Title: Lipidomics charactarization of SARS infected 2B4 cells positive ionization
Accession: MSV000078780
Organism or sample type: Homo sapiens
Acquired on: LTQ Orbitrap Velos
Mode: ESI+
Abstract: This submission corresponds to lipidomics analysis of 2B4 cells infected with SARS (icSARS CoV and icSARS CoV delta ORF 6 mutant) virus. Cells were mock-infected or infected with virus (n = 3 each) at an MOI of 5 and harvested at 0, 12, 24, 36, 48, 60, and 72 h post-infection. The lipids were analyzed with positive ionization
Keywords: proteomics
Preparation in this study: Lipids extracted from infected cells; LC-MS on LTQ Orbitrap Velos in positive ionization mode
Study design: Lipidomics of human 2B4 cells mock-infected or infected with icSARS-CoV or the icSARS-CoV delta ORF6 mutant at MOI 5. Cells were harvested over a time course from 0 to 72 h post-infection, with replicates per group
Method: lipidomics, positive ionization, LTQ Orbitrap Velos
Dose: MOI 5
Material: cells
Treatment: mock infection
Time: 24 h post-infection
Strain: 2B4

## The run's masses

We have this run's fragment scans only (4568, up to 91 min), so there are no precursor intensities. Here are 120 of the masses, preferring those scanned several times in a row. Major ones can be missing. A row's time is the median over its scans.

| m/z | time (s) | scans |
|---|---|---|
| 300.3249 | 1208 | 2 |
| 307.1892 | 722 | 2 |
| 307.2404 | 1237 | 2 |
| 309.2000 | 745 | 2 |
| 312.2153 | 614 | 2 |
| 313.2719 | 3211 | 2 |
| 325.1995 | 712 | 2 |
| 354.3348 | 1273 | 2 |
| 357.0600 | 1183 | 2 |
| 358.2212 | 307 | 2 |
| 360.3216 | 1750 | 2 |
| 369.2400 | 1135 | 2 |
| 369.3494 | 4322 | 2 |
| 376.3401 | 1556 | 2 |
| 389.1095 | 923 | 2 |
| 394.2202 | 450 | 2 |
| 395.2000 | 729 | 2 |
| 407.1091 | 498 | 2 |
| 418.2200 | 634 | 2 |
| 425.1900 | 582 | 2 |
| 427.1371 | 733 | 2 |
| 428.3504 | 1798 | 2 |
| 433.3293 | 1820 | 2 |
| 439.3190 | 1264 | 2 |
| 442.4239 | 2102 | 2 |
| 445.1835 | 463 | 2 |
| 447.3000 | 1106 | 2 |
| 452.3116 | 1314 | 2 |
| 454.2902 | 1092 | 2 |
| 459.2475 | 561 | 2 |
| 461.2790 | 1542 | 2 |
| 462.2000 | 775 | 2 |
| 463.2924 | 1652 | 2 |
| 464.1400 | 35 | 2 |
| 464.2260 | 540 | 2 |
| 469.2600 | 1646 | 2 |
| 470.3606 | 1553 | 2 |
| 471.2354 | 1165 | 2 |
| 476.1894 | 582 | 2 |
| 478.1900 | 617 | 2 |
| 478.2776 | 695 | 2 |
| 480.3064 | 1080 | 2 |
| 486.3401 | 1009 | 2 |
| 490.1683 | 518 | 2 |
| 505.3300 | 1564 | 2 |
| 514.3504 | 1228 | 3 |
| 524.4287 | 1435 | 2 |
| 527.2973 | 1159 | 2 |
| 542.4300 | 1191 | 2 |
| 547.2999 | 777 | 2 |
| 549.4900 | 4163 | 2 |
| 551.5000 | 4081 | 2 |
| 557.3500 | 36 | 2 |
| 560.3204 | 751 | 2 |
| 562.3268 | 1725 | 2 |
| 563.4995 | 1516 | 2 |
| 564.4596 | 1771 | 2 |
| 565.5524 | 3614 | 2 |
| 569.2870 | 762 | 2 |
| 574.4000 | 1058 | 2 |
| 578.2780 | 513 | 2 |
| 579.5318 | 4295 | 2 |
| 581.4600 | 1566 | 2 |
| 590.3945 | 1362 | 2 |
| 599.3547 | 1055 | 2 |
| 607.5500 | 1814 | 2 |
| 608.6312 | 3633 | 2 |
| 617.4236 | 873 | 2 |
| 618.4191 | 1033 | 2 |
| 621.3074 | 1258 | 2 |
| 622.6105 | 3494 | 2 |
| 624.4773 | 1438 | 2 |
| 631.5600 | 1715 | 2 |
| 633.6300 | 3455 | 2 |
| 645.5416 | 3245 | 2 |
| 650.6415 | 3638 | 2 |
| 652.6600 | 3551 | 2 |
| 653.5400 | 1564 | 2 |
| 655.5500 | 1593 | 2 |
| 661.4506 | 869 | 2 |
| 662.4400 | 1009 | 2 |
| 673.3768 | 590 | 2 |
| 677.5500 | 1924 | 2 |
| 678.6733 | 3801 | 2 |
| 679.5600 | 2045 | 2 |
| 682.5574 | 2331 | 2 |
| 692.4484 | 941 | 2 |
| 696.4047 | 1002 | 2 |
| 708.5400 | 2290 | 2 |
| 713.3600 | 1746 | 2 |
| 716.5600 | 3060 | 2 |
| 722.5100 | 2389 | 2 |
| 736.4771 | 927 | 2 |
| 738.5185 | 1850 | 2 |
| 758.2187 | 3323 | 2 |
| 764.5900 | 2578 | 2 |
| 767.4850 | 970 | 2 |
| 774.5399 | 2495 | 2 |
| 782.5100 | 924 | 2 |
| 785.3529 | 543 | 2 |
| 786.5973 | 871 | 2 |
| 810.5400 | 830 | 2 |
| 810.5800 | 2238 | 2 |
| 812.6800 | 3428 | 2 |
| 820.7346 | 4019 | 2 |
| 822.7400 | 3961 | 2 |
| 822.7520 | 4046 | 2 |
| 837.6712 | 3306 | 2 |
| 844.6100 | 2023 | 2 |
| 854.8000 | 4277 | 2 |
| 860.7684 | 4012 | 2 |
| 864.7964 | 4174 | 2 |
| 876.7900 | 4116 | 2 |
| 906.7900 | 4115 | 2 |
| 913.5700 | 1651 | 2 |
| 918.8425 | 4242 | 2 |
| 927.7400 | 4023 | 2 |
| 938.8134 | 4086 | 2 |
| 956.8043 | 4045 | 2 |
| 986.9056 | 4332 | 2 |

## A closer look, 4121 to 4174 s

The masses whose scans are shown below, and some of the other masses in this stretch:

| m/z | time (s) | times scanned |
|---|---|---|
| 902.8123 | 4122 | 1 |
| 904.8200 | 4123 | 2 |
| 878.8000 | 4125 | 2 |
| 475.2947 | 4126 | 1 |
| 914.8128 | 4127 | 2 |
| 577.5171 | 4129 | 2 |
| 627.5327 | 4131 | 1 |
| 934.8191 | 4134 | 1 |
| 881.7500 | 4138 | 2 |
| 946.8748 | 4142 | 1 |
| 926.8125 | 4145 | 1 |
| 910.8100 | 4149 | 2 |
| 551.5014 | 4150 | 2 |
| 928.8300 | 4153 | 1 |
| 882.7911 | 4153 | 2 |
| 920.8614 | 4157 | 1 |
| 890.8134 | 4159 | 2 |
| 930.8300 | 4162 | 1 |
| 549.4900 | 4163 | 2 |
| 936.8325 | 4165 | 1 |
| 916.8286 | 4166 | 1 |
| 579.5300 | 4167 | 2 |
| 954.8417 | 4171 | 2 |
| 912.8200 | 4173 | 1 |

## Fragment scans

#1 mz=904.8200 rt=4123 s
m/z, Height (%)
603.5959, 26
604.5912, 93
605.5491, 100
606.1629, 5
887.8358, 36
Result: Composition C57H108NO6+; not identified further. What was isolated is the M+2 isotope of that ion.

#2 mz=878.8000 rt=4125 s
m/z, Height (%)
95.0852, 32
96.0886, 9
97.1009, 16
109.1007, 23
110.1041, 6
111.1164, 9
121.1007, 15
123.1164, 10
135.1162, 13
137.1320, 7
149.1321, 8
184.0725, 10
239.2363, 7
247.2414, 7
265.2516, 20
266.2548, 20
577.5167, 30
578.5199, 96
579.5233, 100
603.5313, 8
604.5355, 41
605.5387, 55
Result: Low-mass fragments fit 149.1321 C11H17+, 137.1320 C10H17+, 135.1162 C10H15+, 123.1164 C9H15+, 121.1007 C9H13+, 111.1164 C8H15+, 109.1007 C8H13+, 97.1009 C7H13+, 95.0852 C7H11+.

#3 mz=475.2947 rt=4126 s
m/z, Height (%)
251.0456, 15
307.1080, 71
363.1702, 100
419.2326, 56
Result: C28H44O4P+; most likely C28H43O4P as [M+H]+. No structure assigned. Class: Organic phosphoric acids and derivatives.
Fragment ions:
- 419.2326 C24H36O4P+ (loss of C4H8)
- 363.1702 C20H28O4P+ (loss of C8H16)
- 307.1080 C16H20O4P+ (loss of C12H24)
- 251.0456 C12H12O4P+
Candidates for C28H43O4P [M+H]+, with the chance of each:
- 36% bis(2,4-ditert-butylphenyl) hydrogen phosphate, CC(C)(C)c1ccc(OP(=O)(O)Oc2ccc(C(C)(C)C)cc2C(C)(C)C)c(C(C)(C)C)c1
- 64% other

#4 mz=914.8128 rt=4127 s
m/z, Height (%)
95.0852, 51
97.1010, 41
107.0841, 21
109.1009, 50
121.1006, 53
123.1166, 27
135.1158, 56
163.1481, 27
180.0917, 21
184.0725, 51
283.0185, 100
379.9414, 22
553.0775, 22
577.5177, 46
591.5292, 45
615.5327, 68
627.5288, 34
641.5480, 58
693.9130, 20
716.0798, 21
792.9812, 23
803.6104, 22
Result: Lipid: TG 55:4 (C58H104O6, [M+NH4]+).
Fragment ions:
- 641.5480 C42H73O4+
- 615.5327 C40H71O4+
- 577.5177 C37H69O4+
- 180.0917 C14H12+•
- 163.1481 C12H19+
- 135.1158 C10H15+
- 123.1166 C9H15+
- 121.1006 C9H13+
- 109.1009 C8H13+
- 107.0841 C8H11+
- 97.1010 C7H13+
- 95.0852 C7H11+

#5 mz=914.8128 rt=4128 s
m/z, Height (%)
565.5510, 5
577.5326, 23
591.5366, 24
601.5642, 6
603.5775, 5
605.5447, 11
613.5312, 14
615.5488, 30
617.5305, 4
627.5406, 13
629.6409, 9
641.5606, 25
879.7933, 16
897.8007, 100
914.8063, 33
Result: Ion formula probably C58H108NO6+.

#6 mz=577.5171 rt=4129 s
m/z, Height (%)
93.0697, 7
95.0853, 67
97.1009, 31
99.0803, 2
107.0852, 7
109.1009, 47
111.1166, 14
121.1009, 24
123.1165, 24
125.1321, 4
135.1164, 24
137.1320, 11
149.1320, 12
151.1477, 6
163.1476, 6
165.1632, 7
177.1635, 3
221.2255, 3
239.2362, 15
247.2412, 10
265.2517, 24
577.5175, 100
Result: Composition C37H69O4+; not identified further. Class: Glycerolipids.
Fragment ions:
- 577.5175 C37H69O4+ precursor
- 265.2517 C18H33O+
- 247.2412 C18H31+
- 239.2362 C16H31O+
- 221.2255 C16H29+
- 165.1632 C12H21+
- 163.1476 C12H19+
- 151.1477 C11H19+
- 149.1320 C11H17+
- 137.1320 C10H17+
- 135.1164 C10H15+
- 125.1321 C9H17+
- 123.1165 C9H15+
- 121.1009 C9H13+
- 111.1166 C8H15+
- 109.1009 C8H13+
- 107.0852 C8H11+
- 97.1009 C7H13+
- 95.0853 C7H11+
- 93.0697 C7H9+

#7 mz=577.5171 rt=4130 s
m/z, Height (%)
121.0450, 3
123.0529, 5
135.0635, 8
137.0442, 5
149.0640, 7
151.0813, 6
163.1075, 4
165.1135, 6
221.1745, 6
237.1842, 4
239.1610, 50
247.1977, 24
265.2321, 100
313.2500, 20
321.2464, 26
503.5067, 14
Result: Composition C37H69O4+; not identified further. This scan alone may not settle the call. Some main peaks are unassigned, so the spectrum may be mixed.

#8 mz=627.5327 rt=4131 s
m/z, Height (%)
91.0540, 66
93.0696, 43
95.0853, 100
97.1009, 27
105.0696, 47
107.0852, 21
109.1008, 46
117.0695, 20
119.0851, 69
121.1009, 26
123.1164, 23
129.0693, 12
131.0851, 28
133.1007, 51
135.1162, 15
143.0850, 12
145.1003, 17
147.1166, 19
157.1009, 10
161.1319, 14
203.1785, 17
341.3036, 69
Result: C41H71O4+; most likely C41H72O5 as [M+H-H2O]+. No structure assigned. Class: Glycerolipids.
Fragment ions:
- 341.3036 C21H41O3+
- 203.1785 C15H23+
- 161.1319 C12H17+
- 157.1009 C12H13+
- 147.1166 C11H15+
- 145.1003 C11H13+
- 143.0850 C11H11+
- 135.1162 C10H15+
- 133.1007 C10H13+
- 131.0851 C10H11+
- 129.0693 C10H9+
- 123.1164 C9H15+
- 121.1009 C9H13+
- 119.0851 C9H11+
- 117.0695 C9H9+
- 109.1008 C8H13+
- 107.0852 C8H11+
- 105.0696 C8H9+
- 97.1009 C7H13+
- 95.0853 C7H11+
- 93.0696 C7H9+
- 91.0540 C7H7+

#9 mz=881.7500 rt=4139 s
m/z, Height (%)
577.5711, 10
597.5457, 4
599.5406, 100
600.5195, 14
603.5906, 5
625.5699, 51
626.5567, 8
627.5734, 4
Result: Composition C55H102NaO6+; not identified further. This scan alone may not settle the call.

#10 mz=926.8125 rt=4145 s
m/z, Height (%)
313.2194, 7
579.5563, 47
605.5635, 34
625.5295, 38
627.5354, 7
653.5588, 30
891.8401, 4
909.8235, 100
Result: Composition C59H108NO6+; not identified further. This scan alone may not settle the call.

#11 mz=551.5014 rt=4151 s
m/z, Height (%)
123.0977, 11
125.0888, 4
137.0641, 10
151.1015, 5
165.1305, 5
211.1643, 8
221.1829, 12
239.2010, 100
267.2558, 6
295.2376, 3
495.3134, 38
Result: Composition C35H67O4+; not identified further. This scan alone may not settle the call.

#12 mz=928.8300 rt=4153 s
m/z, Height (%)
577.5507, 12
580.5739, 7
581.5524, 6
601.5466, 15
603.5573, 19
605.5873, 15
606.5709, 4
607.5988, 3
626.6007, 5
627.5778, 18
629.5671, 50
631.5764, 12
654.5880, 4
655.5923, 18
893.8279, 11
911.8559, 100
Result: Ion formula probably C59H110NO6+.

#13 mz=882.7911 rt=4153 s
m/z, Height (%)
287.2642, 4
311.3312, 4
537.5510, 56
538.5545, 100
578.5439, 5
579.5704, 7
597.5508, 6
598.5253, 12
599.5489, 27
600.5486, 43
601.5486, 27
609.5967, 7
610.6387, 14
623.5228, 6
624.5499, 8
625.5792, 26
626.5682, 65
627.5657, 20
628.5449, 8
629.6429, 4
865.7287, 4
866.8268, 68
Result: Ion formula probably C57H104NO5+. This scan alone may not settle the call.

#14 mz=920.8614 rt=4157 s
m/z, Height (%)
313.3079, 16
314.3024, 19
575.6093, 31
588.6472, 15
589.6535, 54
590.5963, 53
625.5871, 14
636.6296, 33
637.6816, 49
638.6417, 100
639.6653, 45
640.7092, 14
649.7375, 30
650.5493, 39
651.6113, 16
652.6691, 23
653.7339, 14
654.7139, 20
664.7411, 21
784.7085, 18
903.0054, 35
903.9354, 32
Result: Ion formula probably C58H114NO6+.

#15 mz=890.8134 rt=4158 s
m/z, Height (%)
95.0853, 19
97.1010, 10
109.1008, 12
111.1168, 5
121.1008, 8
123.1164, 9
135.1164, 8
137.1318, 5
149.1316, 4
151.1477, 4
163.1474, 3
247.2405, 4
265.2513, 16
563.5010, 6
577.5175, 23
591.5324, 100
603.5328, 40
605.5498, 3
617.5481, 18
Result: [M+NH4]+ of TG 53:2, C56H104O6 (rule-based lipid annotation). Sum composition; the individual chains are not resolved.
Fragment ions:
- 617.5481 C40H73O4+
- 603.5328 C39H71O4+
- 591.5324 C38H71O4+
- 577.5175 C37H69O4+
- 563.5010 C36H67O4+
- 265.2513 C18H33O+
- 247.2405 C18H31+
- 151.1477 C11H19+
- 149.1316 C11H17+
- 137.1318 C10H17+
- 135.1164 C10H15+
- 123.1164 C9H15+
- 121.1008 C9H13+
- 111.1168 C8H15+
- 109.1008 C8H13+
- 97.1010 C7H13+
- 95.0853 C7H11+

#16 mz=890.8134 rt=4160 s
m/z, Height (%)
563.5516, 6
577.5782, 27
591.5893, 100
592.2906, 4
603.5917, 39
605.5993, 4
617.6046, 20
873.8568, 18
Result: Ion formula probably C56H108NO6+. This scan alone may not settle the call.

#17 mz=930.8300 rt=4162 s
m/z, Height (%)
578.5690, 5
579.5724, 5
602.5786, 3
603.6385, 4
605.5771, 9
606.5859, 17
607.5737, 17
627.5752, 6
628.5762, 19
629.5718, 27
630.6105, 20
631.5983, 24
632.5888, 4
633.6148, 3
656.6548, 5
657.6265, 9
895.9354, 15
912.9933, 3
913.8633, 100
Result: Ion formula probably C59H110NO6+. What was isolated is the M+2 isotope of that ion.

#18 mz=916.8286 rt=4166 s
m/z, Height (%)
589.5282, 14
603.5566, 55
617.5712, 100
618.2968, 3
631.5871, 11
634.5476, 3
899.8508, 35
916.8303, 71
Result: Ion formula probably C58H110NO6+.
Fragment ions:
- 916.8303 C58H110NO6+ precursor
- 617.5712 C37H77O6+
- 603.5566 C39H73NO3+•

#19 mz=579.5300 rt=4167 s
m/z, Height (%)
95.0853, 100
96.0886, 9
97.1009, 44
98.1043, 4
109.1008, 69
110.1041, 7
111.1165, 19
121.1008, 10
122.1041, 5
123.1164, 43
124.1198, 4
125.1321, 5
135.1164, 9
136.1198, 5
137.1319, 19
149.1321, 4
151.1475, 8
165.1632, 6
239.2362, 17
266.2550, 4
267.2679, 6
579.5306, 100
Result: Low-mass fragments fit 165.1632 C12H21+, 151.1475 C11H19+, 137.1319 C10H17+, 135.1164 C10H15+, 125.1321 C9H17+, 123.1164 C9H15+, 121.1008 C9H13+, 111.1165 C8H15+, 109.1008 C8H13+, 97.1009 C7H13+, 95.0853 C7H11+. Ranked ion formulas (unconfirmed): C37H71O4+, score 0.25. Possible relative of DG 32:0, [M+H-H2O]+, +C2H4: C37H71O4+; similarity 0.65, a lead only.

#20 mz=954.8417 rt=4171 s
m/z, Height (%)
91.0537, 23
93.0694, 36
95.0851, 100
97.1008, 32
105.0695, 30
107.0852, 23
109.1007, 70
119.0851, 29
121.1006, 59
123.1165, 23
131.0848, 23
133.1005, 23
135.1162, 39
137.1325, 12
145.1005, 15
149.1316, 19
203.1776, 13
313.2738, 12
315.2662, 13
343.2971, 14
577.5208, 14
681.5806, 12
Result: Ion formula probably C61H112NO6+.
Fragment ions:
- 681.5806 C45H77O4+
- 577.5208 C40H67NO+•
- 343.2971 C24H39O+
- 315.2662 C22H35O+
- 313.2738 C19H37O3+
- 149.1316 C11H17+
- 145.1005 C11H13+
- 137.1325 C10H17+
- 135.1162 C10H15+
- 133.1005 C10H13+
- 131.0848 C10H11+
- 123.1165 C9H15+
- 121.1006 C9H13+
- 119.0851 C9H11+
- 109.1007 C8H13+
- 107.0852 C8H11+
- 105.0695 C8H9+
- 97.1008 C7H13+
- 95.0851 C7H11+
- 93.0694 C7H9+
- 91.0537 C7H7+

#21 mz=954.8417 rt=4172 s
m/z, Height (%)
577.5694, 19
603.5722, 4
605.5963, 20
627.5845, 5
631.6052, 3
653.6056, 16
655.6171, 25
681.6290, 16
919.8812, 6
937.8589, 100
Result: Composition C61H112NO6+; not identified further. This scan alone may not settle the call. Some main peaks are unassigned, so the spectrum may be mixed.

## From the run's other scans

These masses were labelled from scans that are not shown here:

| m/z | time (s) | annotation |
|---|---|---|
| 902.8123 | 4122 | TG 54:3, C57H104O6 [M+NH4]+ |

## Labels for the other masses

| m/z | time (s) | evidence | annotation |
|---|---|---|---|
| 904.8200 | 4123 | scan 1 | perhaps an isotope peak of C57H108NO6+ |
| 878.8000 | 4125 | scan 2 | not assigned |
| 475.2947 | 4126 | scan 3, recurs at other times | probably C28H43O4P [M+H]+ (perhaps background, or a peak's tail) |
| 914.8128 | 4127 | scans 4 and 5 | TG 55:4, C58H104O6 [M+NH4]+ |
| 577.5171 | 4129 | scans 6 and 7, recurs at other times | C37H69O4+ (perhaps background, or a peak's tail) |
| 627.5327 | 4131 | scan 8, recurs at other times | probably C41H72O5 [M+H-H2O]+ (perhaps background, or a peak's tail) |
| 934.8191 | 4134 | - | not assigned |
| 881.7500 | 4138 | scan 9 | probably C55H102NaO6+ |
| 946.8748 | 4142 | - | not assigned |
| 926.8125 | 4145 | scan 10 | probably C59H108NO6+ |
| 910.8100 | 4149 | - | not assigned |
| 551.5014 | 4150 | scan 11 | probably C35H67O4+ |
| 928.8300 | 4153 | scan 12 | tentatively C59H110NO6+ |
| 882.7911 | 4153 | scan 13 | tentatively C57H104NO5+ |
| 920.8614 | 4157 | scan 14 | tentatively C58H114NO6+ |
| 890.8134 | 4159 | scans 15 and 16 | TG 53:2, C56H104O6 [M+NH4]+ |
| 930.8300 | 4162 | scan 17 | perhaps an isotope peak of C59H110NO6+ |
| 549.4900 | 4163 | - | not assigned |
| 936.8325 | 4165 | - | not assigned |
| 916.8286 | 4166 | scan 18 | tentatively C58H110NO6+ |
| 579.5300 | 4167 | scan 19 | not assigned |
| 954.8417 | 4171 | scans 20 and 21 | tentatively C61H112NO6+ |
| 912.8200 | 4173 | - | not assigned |